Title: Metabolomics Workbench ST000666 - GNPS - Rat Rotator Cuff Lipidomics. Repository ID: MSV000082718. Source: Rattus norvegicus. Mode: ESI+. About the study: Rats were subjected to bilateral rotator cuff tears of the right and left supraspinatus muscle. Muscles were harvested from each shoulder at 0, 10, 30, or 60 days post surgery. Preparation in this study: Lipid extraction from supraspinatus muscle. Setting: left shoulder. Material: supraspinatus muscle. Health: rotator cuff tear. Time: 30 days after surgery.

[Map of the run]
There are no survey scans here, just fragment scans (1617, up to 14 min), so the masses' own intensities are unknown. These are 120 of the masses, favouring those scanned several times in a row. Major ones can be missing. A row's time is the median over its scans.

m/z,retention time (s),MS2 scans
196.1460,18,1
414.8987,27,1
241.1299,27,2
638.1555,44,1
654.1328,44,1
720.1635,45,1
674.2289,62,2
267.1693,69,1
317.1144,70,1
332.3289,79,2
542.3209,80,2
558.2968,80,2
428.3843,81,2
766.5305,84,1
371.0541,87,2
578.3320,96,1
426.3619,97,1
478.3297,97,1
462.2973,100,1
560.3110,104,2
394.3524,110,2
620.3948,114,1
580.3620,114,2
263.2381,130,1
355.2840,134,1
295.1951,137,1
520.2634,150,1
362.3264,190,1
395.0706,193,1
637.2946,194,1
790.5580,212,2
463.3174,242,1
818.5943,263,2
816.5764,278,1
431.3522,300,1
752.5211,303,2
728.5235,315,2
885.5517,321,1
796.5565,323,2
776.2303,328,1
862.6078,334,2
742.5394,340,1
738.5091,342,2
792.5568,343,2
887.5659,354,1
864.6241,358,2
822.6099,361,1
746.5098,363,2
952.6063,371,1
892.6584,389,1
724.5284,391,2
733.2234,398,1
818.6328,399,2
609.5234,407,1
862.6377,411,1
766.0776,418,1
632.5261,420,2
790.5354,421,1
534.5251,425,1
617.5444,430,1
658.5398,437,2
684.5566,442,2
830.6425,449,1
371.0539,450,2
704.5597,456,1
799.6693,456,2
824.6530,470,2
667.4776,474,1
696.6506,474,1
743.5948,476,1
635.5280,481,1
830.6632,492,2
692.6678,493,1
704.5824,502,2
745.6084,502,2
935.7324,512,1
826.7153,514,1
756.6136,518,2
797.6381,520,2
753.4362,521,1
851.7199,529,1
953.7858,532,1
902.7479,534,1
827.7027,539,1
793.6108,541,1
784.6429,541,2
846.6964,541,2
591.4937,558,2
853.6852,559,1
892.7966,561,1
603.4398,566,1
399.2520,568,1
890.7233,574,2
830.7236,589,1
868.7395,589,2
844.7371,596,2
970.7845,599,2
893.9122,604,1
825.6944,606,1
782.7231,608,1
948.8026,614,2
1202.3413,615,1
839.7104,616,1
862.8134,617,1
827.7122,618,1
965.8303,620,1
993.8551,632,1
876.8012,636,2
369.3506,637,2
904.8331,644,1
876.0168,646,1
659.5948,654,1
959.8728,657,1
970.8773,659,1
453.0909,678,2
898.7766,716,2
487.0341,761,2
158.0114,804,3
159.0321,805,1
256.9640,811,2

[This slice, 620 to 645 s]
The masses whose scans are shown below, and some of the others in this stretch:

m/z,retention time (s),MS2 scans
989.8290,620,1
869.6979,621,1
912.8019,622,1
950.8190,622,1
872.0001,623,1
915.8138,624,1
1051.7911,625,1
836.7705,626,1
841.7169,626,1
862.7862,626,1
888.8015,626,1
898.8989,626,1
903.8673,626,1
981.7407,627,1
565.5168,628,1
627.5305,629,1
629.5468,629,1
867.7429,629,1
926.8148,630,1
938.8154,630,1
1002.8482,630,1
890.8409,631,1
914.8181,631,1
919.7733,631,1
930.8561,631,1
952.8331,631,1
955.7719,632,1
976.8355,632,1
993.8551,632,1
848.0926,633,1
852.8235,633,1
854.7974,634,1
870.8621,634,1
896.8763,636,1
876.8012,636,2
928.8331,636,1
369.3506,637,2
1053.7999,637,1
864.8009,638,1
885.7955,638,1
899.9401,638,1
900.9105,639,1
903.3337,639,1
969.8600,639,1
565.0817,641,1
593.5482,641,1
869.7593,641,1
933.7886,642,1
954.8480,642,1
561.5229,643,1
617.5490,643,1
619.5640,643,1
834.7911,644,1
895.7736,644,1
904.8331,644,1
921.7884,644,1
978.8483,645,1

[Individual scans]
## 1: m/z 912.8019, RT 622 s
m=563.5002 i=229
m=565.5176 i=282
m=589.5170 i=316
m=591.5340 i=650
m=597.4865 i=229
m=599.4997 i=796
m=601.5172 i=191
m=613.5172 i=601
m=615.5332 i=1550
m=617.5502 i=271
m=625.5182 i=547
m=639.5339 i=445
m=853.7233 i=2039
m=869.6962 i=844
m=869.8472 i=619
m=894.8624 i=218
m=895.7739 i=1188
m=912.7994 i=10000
[M+NH4]+ of TG 55:5, C58H102O6 (rule-based lipid annotation). Sum composition; the individual chains are not resolved.
Fragment ions:
- 563.5002 = C36H67O4+
- 565.5176 = C36H69O4+
- 589.5170 = C38H69O4+
- 591.5340 = C38H71O4+
- 597.4865 = C39H65O4+
- 601.5172 = C39H69O4+
- 613.5172 = C40H69O4+
- 615.5332 = C40H71O4+
- 617.5502 = C40H73O4+
- 625.5182 = C41H69O4+
- 639.5339 = C42H71O4+
- 853.7233 = C55H97O6+ (loss of C3H9N)
- 895.7739 = C58H103O6+ (loss of NH3)
- 912.7994 = precursor

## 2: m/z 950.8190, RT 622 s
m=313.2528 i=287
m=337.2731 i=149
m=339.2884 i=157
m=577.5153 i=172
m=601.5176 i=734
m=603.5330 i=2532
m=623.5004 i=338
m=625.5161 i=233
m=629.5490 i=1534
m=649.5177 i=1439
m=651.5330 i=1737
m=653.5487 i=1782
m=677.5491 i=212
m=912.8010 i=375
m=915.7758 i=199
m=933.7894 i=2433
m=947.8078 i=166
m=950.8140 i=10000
Lipid: TG 58:7 (C61H104O6, [M+NH4]+). Sum composition; the individual chains are not resolved.
Fragment ions:
- 313.2528 = C22H33O+
- 337.2731 = C21H37O3+
- 339.2884 = C21H39O3+
- 601.5176 = C39H69O4+
- 603.5330 = C39H71O4+
- 623.5004 = C41H67O4+
- 625.5161 = C41H69O4+
- 629.5490 = C41H73O4+
- 649.5177 = C43H69O4+
- 651.5330 = C43H71O4+
- 653.5487 = C43H73O4+
- 677.5491 = C45H73O4+
- 912.8010 = C58H106NO6+ (loss of C3H2)
- 915.7758 = C61H103O5+ (loss of H2O + NH3)
- 933.7894 = C61H105O6+ (loss of NH3)
- 950.8140 = precursor

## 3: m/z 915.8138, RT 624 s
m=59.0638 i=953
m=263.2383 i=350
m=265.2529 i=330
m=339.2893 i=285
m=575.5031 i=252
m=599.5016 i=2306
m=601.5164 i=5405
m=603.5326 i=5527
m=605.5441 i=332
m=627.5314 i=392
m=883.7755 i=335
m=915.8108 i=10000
Composition C57H107N2O6+; not identified further. This ion alone may not settle the call. Estimated probability 0.94.
Fragment ions:
- 263.2383 = C18H31O+
- 265.2529 = C18H33O+
- 339.2893 = C21H39O3+
- 605.5441 = C34H73N2O6+
- 915.8108 = precursor

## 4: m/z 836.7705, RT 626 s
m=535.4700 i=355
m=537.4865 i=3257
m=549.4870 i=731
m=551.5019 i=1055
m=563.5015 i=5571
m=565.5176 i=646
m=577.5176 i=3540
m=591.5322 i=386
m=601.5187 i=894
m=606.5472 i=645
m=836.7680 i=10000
triacylglycerol; TG 49:1; C52H98O6; [M+NH4]+.
Fragment ions:
- 535.4700 = C34H63O4+
- 537.4865 = C34H65O4+
- 549.4870 = C35H65O4+
- 551.5019 = C35H67O4+
- 563.5015 = C36H67O4+
- 565.5176 = C36H69O4+
- 577.5176 = C37H69O4+
- 591.5322 = C38H71O4+
- 606.5472 = C38H72NO4+
- 836.7680 = precursor

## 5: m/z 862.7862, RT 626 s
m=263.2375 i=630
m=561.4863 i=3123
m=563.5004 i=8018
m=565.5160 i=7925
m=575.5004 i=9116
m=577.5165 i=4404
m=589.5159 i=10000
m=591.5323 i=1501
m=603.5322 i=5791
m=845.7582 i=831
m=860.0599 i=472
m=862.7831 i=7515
triacylglycerol; TG 51:2; C54H100O6; [M+NH4]+.
Fragment ions:
- 263.2375 = C18H31O+
- 561.4863 = C36H65O4+
- 563.5004 = C36H67O4+
- 565.5160 = C36H69O4+
- 575.5004 = C37H67O4+
- 577.5165 = C37H69O4+
- 589.5159 = C38H69O4+
- 591.5323 = C38H71O4+
- 603.5322 = C39H71O4+
- 845.7582 = C54H101O6+ (loss of NH3)
- 862.7831 = precursor

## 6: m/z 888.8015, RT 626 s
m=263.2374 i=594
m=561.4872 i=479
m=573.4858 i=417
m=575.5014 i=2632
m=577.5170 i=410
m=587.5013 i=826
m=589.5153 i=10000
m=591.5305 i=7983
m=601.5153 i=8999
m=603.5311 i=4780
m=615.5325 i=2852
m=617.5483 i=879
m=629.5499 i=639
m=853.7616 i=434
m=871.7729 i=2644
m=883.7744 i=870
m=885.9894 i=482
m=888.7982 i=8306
Lipid: TG 53:3 (C56H102O6, [M+NH4]+). Only the total of carbons and double bonds is known.
Fragment ions:
- 263.2374 = C18H31O+
- 561.4872 = C36H65O4+
- 573.4858 = C37H65O4+
- 575.5014 = C37H67O4+
- 577.5170 = C37H69O4+
- 587.5013 = C38H67O4+
- 615.5325 = C40H71O4+
- 617.5483 = C40H73O4+
- 629.5499 = C41H73O4+
- 853.7616 = C56H101O5+ (loss of H2O + NH3)
- 871.7729 = C56H103O6+ (loss of NH3)
- 888.7982 = precursor

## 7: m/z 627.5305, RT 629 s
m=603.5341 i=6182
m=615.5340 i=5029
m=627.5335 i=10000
Reads as inorganic or metal-containing ion. Estimated probability 0.80.

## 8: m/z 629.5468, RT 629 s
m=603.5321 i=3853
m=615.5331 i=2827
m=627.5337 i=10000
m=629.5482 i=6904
Reads as inorganic or metal-containing ion. Estimated probability 0.80.

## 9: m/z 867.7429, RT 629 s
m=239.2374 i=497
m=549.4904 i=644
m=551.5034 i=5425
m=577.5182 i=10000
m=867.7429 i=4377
Appears at about the same time as scan 5, and the two masses fit one molecule, C54H100O6, as [M+NH4]+ there and [M+Na]+ here. From this scan alone: Best ion formula, uncertain: C56H99O6+. This scan alone may not settle the call. Estimated probability 0.71.
Fragment ions:
- 239.2374 = C16H31O+
- 549.4904 = C35H65O4+
- 551.5034 = C35H67O4+
- 577.5182 = C37H69O4+
- 867.7429 = precursor

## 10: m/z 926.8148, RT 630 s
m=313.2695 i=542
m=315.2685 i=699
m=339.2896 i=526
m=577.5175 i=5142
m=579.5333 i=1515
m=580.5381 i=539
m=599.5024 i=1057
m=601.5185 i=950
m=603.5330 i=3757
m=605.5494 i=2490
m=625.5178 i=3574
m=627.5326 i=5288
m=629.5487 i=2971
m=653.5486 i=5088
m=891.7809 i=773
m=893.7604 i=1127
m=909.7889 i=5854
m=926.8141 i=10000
Lipid: TG 56:5 (C59H104O6, [M+NH4]+).
Fragment ions:
- 315.2685 = C22H35O+
- 339.2896 = C21H39O3+
- 577.5175 = C37H69O4+
- 579.5333 = C37H71O4+
- 599.5024 = C39H67O4+
- 601.5185 = C39H69O4+
- 603.5330 = C39H71O4+
- 605.5494 = C39H73O4+
- 625.5178 = C41H69O4+
- 627.5326 = C41H71O4+
- 629.5487 = C41H73O4+
- 653.5486 = C43H73O4+
- 891.7809 = C59H103O5+ (loss of H2O + NH3)
- 909.7889 = C59H105O6+ (loss of NH3)
- 926.8141 = precursor

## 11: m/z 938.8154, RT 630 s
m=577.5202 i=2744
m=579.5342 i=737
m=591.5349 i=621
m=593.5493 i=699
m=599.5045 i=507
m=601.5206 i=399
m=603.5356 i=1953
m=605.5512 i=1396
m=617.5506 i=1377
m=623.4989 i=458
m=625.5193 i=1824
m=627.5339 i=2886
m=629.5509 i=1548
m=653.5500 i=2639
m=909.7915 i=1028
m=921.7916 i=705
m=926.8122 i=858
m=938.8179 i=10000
Composition C60H108NO6+; not identified further. Estimated probability 0.97. Class: Glycerolipids.
Fragment ions:
- 577.5202 = C37H69O4+
- 579.5342 = C37H71O4+
- 591.5349 = C38H71O4+
- 593.5493 = C38H73O4+
- 599.5045 = C39H67O4+
- 601.5206 = C39H69O4+
- 603.5356 = C39H71O4+
- 605.5512 = C39H73O4+
- 617.5506 = C40H73O4+
- 625.5193 = C41H69O4+
- 627.5339 = C41H71O4+
- 629.5509 = C41H73O4+
- 653.5500 = C43H73O4+
- 909.7915 = C59H105O6+ (loss of CH3N)
- 921.7916 = C60H105O6+ (loss of NH3)
- 938.8179 = precursor

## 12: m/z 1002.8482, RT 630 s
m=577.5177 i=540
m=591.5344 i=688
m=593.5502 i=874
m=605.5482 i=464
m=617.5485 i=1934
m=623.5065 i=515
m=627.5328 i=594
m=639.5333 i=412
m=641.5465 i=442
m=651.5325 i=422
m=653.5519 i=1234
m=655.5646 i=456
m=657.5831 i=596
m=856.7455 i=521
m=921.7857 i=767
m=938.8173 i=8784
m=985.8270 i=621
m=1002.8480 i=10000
Best ion formula, uncertain: C65H112NO6+. This scan alone may not settle the call. Estimated probability 0.75.
Fragment ions:
- 577.5177 = C37H69O4+
- 591.5344 = C38H71O4+
- 593.5502 = C38H73O4+
- 605.5482 = C39H73O4+
- 617.5485 = C40H73O4+
- 623.5065 = C41H67O4+
- 627.5328 = C41H71O4+
- 639.5333 = C42H71O4+
- 651.5325 = C43H71O4+
- 653.5519 = C43H73O4+
- 655.5646 = C43H75O4+
- 657.5831 = C43H77O4+
- 921.7857 = C60H105O6+ (loss of C5H7N)
- 938.8173 = C60H108NO6+ (loss of C5H4)
- 985.8270 = C65H109O6+ (loss of NH3)
- 1002.8480 = precursor

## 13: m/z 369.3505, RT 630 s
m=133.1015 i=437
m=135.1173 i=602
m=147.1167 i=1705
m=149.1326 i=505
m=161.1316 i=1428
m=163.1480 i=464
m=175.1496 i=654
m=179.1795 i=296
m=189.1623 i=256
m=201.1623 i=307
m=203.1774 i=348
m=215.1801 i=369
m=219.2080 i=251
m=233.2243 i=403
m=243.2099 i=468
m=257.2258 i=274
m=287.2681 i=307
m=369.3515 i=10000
Tentatively Cholesterol, CC(C)CCCC(C)C1CCC2C3CC=C4CC(O)CCC4(C)C3CCC12C or a related isomer (C27H46O, [M+H-H2O]+). Estimated probability 0.60. Class: Steroids and steroid derivatives.
Ranked candidates for C27H46O [M+H-H2O]+:
- Cholesterol, CC(C)CCCC(C)C1CCC2C3CC=C4CC(O)CCC4(C)C3CCC12C, p=0.40
- other, p=0.60
Fragment ions:
- 133.1015 = C10H13+
- 135.1173 = C10H15+
- 147.1167 = C11H15+
- 149.1326 = C11H17+
- 161.1316 = C12H17+
- 163.1480 = C12H19+
- 179.1795 = C13H23+
- 215.1801 = C16H23+
- 243.2099 = C18H27+
- 257.2258 = C19H29+
- 369.3515 = precursor

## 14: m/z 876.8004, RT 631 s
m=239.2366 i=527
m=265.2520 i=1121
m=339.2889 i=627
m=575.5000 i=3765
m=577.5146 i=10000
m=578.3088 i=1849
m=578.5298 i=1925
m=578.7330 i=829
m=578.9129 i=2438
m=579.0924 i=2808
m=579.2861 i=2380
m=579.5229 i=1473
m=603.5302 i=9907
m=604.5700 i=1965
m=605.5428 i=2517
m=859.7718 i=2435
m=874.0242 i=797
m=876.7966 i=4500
triacylglycerol; TG 52:2; C55H102O6; [M+NH4]+. Only the total of carbons and double bonds is known.
Fragment ions:
- 239.2366 = C16H31O+
- 265.2520 = C18H33O+
- 339.2889 = C21H39O3+
- 604.5700 = C39H74NO3+
- 859.7718 = C55H103O6+ (loss of NH3)
- 876.7966 = precursor

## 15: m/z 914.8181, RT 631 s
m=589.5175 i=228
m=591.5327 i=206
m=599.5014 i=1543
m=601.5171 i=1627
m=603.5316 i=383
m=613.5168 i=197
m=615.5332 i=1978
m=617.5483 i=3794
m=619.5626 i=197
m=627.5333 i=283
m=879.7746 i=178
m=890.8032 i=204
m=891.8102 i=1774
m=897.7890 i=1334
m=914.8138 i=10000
[M+NH4]+ of TG 55:4, C58H104O6 (rule-based lipid annotation). Sum composition; the individual chains are not resolved.
Fragment ions:
- 589.5175 = C38H69O4+
- 591.5327 = C38H71O4+
- 599.5014 = C39H67O4+
- 601.5171 = C39H69O4+
- 603.5316 = C39H71O4+
- 613.5168 = C40H69O4+
- 615.5332 = C40H71O4+
- 617.5483 = C40H73O4+
- 619.5626 = C40H75O4+
- 627.5333 = C41H71O4+
- 897.7890 = C58H105O6+ (loss of NH3)
- 914.8138 = precursor

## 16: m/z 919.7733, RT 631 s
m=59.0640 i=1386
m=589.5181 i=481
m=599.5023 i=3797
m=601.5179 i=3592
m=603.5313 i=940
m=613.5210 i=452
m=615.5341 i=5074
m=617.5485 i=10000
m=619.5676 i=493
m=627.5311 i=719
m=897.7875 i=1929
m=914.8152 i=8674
Elutes with scan 15, and the two masses fit one molecule, C58H104O6, as [M+NH4]+ there and [M+Na]+ here. So this ion is probably C58H104NaO6+.
Fragment ions:
- 613.5210 = C40H69O4+
- 627.5311 = C39H72NaO4+

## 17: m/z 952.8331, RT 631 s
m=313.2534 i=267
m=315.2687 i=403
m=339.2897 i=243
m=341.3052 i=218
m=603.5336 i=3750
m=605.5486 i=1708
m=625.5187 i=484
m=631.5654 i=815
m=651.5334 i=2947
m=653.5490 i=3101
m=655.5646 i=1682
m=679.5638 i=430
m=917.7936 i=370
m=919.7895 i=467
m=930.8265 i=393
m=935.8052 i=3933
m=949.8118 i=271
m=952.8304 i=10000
triacylglycerol; TG 58:6; C61H106O6; [M+NH4]+. Sum composition; the individual chains are not resolved.
Fragment ions:
- 313.2534 = C22H33O+
- 315.2687 = C22H35O+
- 339.2897 = C21H39O3+
- 341.3052 = C21H41O3+
- 603.5336 = C39H71O4+
- 605.5486 = C39H73O4+
- 625.5187 = C41H69O4+
- 631.5654 = C41H75O4+
- 651.5334 = C43H71O4+
- 653.5490 = C43H73O4+
- 655.5646 = C43H75O4+
- 679.5638 = C45H75O4+
- 917.7936 = C61H105O5+ (loss of H2O + NH3)
- 935.8052 = C61H107O6+ (loss of NH3)
- 952.8304 = precursor

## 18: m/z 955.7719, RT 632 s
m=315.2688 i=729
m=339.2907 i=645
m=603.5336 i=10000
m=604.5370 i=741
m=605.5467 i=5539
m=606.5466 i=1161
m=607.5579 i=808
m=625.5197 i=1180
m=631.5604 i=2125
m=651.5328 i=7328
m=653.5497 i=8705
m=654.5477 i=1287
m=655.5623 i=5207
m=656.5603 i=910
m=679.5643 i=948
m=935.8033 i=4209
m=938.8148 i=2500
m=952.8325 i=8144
Best ion formula, uncertain: C61H104NaO6+.
Fragment ions:
- 315.2688 = C22H35O+
- 339.2907 = C21H39O3+
- 605.5467 = C37H74NaO4+
- 631.5604 = C39H76NaO4+

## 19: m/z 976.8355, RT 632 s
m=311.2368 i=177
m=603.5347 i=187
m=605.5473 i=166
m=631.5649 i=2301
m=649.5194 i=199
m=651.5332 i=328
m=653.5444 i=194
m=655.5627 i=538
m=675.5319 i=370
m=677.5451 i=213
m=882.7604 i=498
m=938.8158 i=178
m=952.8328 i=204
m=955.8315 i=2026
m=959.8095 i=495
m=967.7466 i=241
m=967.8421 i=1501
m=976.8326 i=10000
[M+NH4]+ of TG 60:8, C63H106O6 (rule-based lipid annotation). Only the total of carbons and double bonds is known.
Fragment ions:
- 311.2368 = C22H31O+
- 603.5347 = C39H71O4+
- 605.5473 = C39H73O4+
- 631.5649 = C41H75O4+
- 649.5194 = C43H69O4+
- 651.5332 = C43H71O4+
- 655.5627 = C43H75O4+
- 675.5319 = C45H71O4+
- 938.8158 = C60H108NO6+ (loss of C3H2)
- 959.8095 = C63H107O6+ (loss of NH3)
- 976.8326 = precursor

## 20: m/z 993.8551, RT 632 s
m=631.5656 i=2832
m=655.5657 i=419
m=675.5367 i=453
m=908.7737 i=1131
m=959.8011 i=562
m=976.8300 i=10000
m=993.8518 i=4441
Best ion formula, uncertain: C63H113N2O6+. This ion alone may not settle the call. Estimated probability 0.87.
Fragment ions:
- 908.7737 = C58H102NO6+ (loss of C5H11N)
- 976.8300 = C63H110NO6+ (loss of NH3)
- 993.8518 = precursor

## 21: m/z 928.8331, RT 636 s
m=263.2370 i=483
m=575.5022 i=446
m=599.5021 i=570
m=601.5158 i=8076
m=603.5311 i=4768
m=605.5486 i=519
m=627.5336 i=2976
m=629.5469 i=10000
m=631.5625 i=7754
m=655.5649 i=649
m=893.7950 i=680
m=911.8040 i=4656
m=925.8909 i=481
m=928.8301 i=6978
Level 3: TG 56:4 | C59H106O6 | [M+NH4]+. Only the total of carbons and double bonds is known.
Fragment ions:
- 263.2370 = C18H31O+
- 575.5022 = C37H67O4+
- 599.5021 = C39H67O4+
- 601.5158 = C39H69O4+
- 605.5486 = C39H73O4+
- 627.5336 = C41H71O4+
- 629.5469 = C41H73O4+
- 631.5625 = C41H75O4+
- 655.5649 = C43H75O4+
- 893.7950 = C59H105O5+ (loss of H2O + NH3)
- 911.8040 = C59H107O6+ (loss of NH3)
- 928.8301 = precursor

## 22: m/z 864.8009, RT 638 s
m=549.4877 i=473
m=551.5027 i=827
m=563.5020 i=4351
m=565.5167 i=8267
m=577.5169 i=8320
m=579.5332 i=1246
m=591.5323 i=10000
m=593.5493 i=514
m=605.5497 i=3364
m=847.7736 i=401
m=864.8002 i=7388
[M+NH4]+ of TG 51:1, C54H102O6 (rule-based lipid annotation).
Fragment ions:
- 549.4877 = C35H65O4+
- 551.5027 = C35H67O4+
- 563.5020 = C36H67O4+
- 565.5167 = C36H69O4+
- 577.5169 = C37H69O4+
- 579.5332 = C37H71O4+
- 591.5323 = C38H71O4+
- 593.5493 = C38H73O4+
- 605.5497 = C39H73O4+
- 847.7736 = C54H103O6+ (loss of NH3)
- 864.8002 = precursor

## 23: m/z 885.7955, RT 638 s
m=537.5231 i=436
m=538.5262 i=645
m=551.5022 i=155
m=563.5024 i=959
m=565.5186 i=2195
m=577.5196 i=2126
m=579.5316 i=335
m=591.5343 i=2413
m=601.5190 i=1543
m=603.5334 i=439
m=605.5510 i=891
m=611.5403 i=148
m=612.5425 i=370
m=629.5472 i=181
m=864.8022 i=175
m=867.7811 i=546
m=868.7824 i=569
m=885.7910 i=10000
C57H105O6+; most likely C57H104O6 as [M+H]+. No structure assigned. Estimated probability 0.94. Class: Glycerolipids.
Fragment ions:
- 537.5231 = C35H69O3+
- 551.5022 = C35H67O4+
- 563.5024 = C36H67O4+
- 565.5186 = C36H69O4+
- 577.5196 = C37H69O4+
- 579.5316 = C37H71O4+
- 591.5343 = C38H71O4+
- 601.5190 = C39H69O4+
- 603.5334 = C39H71O4+
- 605.5510 = C39H73O4+
- 611.5403 = C41H71O3+
- 629.5472 = C41H73O4+
- 867.7811 = C57H103O5+ (loss of H2O)
- 885.7910 = precursor

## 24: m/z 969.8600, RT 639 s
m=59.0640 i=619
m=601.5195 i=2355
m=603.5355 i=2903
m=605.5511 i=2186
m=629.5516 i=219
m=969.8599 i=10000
Composition C61H113N2O6+; not identified further. This ion alone may not settle the call. Estimated probability 0.97.
Fragment ions:
- 601.5195 = C39H69O4+
- 603.5355 = C39H71O4+
- 605.5511 = C39H73O4+
- 629.5516 = C41H73O4+
- 969.8599 = precursor

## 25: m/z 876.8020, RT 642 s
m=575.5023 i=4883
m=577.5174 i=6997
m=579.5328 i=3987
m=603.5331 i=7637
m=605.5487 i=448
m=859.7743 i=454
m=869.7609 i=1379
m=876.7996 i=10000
triacylglycerol; TG 52:2; C55H102O6; [M+NH4]+.
Fragment ions:
- 575.5023 = C37H67O4+
- 577.5174 = C37H69O4+
- 579.5328 = C37H71O4+
- 603.5331 = C39H71O4+
- 605.5487 = C39H73O4+
- 859.7743 = C55H103O6+ (loss of NH3)
- 876.7996 = precursor

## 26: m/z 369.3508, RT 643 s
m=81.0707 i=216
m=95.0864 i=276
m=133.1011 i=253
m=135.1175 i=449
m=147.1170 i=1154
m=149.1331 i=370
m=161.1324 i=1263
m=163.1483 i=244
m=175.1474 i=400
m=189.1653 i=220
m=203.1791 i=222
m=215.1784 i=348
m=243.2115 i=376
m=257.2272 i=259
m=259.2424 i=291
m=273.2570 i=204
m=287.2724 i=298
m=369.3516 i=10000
Composition C27H45+; not identified further. Estimated probability 1.00. Class: Steroids and steroid derivatives.
Fragment ions:
- 81.0707 = C6H9+
- 95.0864 = C7H11+
- 133.1011 = C10H13+
- 135.1175 = C10H15+
- 147.1170 = C11H15+
- 149.1331 = C11H17+
- 161.1324 = C12H17+
- 163.1483 = C12H19+
- 175.1474 = C13H19+
- 203.1791 = C15H23+
- 215.1784 = C16H23+
- 243.2115 = C18H27+
- 257.2272 = C19H29+
- 259.2424 = C19H31+
- 273.2570 = C20H33+ (loss of C7H12)
- 287.2724 = C21H35+ (loss of C6H10)
- 369.3516 = precursor

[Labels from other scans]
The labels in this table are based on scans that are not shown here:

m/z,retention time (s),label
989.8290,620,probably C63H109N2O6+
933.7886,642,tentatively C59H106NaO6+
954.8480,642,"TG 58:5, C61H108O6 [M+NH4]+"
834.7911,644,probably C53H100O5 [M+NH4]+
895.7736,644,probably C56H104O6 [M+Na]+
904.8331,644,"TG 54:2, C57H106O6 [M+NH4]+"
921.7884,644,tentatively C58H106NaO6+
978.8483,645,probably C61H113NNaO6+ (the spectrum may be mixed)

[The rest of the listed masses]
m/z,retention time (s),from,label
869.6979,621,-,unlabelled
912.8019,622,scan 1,"TG 55:5, C58H102O6 [M+NH4]+"
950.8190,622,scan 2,"TG 58:7, C61H104O6 [M+NH4]+"
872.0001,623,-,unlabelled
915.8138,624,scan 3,probably C57H107N2O6+
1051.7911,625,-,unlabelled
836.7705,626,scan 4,"TG 49:1, C52H98O6 [M+NH4]+"
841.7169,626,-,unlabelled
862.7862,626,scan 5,"TG 51:2, C54H100O6 [M+NH4]+"
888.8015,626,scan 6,"TG 53:3, C56H102O6 [M+NH4]+"
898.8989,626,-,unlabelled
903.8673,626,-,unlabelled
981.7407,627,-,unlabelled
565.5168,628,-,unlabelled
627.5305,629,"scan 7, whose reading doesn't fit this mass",unlabelled
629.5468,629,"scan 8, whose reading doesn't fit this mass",unlabelled
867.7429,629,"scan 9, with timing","tentatively C56H99O6+, though it may just be [M+Na]+ of the molecule that gives 862.7862 (TG 51:2)"
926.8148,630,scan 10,"TG 56:5, C59H104O6 [M+NH4]+"
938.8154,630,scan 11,C60H108NO6+
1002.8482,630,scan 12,tentatively C65H112NO6+
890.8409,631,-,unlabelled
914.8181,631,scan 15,"TG 55:4, C58H104O6 [M+NH4]+"
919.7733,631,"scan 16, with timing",probably [M+Na]+ of the molecule that gives 914.8181 (TG 55:4)
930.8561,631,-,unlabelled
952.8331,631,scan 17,"TG 58:6, C61H106O6 [M+NH4]+"
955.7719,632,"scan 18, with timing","tentatively C61H104NaO6+, though it may just be [M+2Na-H]+ of the molecule that gives 928.8331 (TG 56:4)"
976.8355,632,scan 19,"TG 60:8, C63H106O6 [M+NH4]+"
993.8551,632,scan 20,tentatively C63H113N2O6+
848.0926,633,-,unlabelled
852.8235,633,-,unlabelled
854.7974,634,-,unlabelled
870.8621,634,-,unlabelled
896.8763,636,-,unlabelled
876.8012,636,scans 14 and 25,"TG 52:2, C55H102O6 [M+NH4]+"
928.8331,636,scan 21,"TG 56:4, C59H106O6 [M+NH4]+"
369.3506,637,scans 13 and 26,"tentatively Cholesterol or an isomer, C27H46O [M+H-H2O]+"
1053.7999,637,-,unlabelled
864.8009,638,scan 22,"TG 51:1, C54H102O6 [M+NH4]+"
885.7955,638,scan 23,probably C57H104O6 [M+H]+
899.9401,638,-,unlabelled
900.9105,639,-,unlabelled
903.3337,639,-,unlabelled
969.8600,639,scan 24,probably C61H113N2O6+
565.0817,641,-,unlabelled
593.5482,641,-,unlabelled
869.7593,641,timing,probably [M+Na]+ of the molecule that gives 864.8009 (TG 51:1)
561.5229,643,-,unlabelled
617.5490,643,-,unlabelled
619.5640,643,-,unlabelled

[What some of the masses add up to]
- At 631 s, 2 masses probably come from one molecule, TG 55:4 (C58H104O6): 914.8181 [M+NH4]+ and 919.7733 [M+Na]+.
- At 638 s, 2 masses probably come from one molecule, TG 51:1 (C54H102O6): 864.8009 [M+NH4]+ and 869.7593 [M+Na]+.